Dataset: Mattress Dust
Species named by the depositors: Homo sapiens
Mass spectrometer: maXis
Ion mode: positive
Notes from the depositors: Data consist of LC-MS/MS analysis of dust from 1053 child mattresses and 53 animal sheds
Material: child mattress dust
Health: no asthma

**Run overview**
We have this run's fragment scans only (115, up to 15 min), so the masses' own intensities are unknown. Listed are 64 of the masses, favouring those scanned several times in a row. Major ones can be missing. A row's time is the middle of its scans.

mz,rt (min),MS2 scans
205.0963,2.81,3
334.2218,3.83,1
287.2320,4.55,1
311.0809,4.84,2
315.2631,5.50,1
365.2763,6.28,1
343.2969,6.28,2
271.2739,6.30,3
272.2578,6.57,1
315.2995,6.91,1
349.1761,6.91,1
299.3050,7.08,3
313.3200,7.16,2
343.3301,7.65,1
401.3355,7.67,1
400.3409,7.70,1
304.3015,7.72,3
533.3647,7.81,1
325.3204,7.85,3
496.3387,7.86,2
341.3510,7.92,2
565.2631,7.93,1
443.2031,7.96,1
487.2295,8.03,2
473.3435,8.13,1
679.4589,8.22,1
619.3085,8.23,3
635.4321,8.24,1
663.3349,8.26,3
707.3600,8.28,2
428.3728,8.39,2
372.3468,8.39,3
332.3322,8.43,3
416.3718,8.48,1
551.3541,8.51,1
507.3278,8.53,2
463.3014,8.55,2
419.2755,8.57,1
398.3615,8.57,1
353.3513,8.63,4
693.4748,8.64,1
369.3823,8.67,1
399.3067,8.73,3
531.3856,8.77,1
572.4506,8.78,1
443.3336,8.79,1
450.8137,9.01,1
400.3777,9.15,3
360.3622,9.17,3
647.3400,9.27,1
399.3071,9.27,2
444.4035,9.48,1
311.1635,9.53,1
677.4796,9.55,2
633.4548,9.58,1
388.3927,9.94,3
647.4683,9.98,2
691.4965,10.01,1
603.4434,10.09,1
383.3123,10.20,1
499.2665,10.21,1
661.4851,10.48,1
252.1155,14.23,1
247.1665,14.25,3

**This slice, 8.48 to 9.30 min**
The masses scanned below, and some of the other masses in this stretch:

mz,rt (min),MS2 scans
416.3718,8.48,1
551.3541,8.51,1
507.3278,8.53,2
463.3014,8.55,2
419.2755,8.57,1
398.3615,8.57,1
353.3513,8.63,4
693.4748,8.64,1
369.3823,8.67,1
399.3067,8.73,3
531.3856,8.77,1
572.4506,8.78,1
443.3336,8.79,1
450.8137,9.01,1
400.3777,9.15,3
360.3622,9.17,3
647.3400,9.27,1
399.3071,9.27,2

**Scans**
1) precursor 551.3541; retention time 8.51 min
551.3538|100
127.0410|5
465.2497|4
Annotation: Ion formula C29H52NaO8+; adduct and structure open. A better scan would help confirm this.

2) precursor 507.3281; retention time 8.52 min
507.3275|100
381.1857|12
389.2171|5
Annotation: Ion formula C29H47O7+; adduct and structure open. A better scan would help confirm this.

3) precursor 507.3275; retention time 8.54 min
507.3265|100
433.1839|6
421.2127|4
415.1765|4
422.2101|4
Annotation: Best ion formula, uncertain: C29H47O7+. A better scan would help confirm this.

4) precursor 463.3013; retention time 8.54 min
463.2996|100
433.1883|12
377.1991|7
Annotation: Ion formula C25H44NaO6+; adduct and structure open. Another ion of the same compound would help confirm this.

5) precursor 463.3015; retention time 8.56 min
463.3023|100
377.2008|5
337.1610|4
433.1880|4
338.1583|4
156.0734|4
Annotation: Best ion formula, uncertain: C27H43O6+.

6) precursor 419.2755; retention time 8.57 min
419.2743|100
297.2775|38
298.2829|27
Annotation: Best ion formula, uncertain: C23H40NaO5+. Another ion of the same compound would help confirm this. Estimated probability 0.76.
Peak formulas, by exact mass:
- 297.2775 C19H37O2+ (loss of C4H3NaO3)
- 419.2743 C23H40NaO5+ precursor

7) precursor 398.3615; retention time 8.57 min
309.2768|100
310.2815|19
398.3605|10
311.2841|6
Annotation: Tentatively CCCCCCCCC=CCCCCCCCC(=O)OCC[N+](C)(C)CCO or a related isomer (C24H48NO3, [M]+). Estimated probability 0.58.
Peak formulas, by exact mass:
- 309.2768 C20H37O2+ (loss of C4H11NO)
- 398.3605 C24H48NO3+ precursor

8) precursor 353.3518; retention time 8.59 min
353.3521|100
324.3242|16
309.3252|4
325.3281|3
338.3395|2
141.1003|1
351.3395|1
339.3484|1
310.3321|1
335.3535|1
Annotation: Likely formula C22H44N2O ([M+H]+, ion C22H45N2O+). Estimated probability 0.78.
Peak formulas, by exact mass:
- 141.1003 C7H13N2O+
- 309.3252 C20H41N2+ (loss of C2H4O)
- 324.3242 C21H42NO+ (loss of CH3N)
- 353.3521 C22H45N2O+ precursor
Chance of each structure:
- 43% 2-(2-heptadecyl-4,5-dihydroimidazol-1-yl)ethanol, CCCCCCCCCCCCCCCCCC1=NCCN1CCO as [M+H]+
- 4% CCCCCCCCCCCCCCCC1=NCC[N+]1(CC)CCO as [M]+
- 53% none of these

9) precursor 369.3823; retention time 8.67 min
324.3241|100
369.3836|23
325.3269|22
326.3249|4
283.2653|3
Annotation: [M+H]+ of C23H48N2O; probably Stearamidopropyl dimethylamine, CCCCCCCCCCCCCCCCCC(=O)NCCCN(C)C or a near isomer. Estimated probability 0.80. Class: Fatty Acyls.
Peak formulas, by exact mass:
- 324.3241 C21H42NO+ (loss of C2H7N)
- 369.3836 C23H49N2O+ precursor

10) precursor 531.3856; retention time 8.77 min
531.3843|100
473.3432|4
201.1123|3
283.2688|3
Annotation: Likely formula C27H56O8 ([M+Na]+, ion C27H56NaO8+). Another ion of the same compound would help confirm this. Estimated probability 0.88.
Peak formulas, by exact mass:
- 201.1123 C10H17O4+
- 531.3843 C27H56NaO8+ precursor

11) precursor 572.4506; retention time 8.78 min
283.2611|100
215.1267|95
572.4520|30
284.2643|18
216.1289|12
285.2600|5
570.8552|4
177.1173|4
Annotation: Best ion formula, uncertain: C32H62NO7+. Estimated probability 0.67.
Peak formulas, by exact mass:
- 215.1267 C11H19O4+
- 283.2611 C18H35O2+
- 285.2600 C21H33+
- 572.4520 C32H62NO7+ precursor
Chance of each structure for C32H62NO7 [M]+:
- 14% CCCCCCCCCCCCCCCC(=O)OCC[N+](C)(CCO)CCOC(=O)CCCCCCCC(=O)O (in silico)
- 86% none of these

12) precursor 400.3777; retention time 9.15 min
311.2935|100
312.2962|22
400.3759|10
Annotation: Tentatively 2-hydroxyethyl-dimethyl-(2-octadecanoyloxyethyl)azanium, CCCCCCCCCCCCCCCCCC(=O)OCC[N+](C)(C)CCO or a related isomer (C24H50NO3, [M]+). Estimated probability 0.59.
Peak formulas, by exact mass:
- 311.2935 C20H39O2+ (loss of C4H11NO)
- 400.3759 C24H50NO3+ precursor

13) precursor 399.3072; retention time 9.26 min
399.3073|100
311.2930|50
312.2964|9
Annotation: Tentatively 2-[2-[2-(2-tridecan-7-yloxyethoxy)ethoxy]ethoxy]ethanol, CCCCCCC(CCCCCC)OCCOCCOCCOCCO or a related isomer (C21H44O5, [M+Na]+). Estimated probability 0.52. Class: Organooxygen compounds. Another ion of the same compound would help confirm this.
Peak formulas, by exact mass:
- 311.2930 C20H39O2+
- 399.3073 C21H44NaO5+ precursor

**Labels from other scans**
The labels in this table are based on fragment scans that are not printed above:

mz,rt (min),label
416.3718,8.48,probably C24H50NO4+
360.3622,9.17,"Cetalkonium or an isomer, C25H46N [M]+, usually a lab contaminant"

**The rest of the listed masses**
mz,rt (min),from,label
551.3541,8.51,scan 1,probably C29H52NaO8+
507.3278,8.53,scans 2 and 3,probably C29H47O7+
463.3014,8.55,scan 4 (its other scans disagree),probably C25H44NaO6+
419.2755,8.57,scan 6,tentatively C23H40NaO5+
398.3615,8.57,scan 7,"tentatively CCCCCCCCC=CCCCCCCCC(=O)OCC[N+](C)(C)CCO or an isomer, C24H48NO3 [M]+, usually a lab contaminant"
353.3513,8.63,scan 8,probably C22H44N2O [M+H]+
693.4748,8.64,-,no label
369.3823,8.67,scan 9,"likely Stearamidopropyl dimethylamine or an isomer, C23H48N2O [M+H]+, usually a lab contaminant"
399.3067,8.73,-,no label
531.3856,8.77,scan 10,probably C27H56O8 [M+Na]+
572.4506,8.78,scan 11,tentatively C32H62NO7+
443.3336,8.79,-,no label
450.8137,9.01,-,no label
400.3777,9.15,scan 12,"tentatively 2-hydroxyethyl-dimethyl-(2-octadecanoyloxyethyl)azanium or an isomer, C24H50NO3 [M]+, usually a lab contaminant"
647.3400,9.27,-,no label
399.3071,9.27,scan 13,"tentatively 2-[2-[2-(2-tridecan-7-yloxyethoxy)ethoxy]ethoxy]ethanol or an isomer, C21H44O5 [M+Na]+, usually a lab contaminant"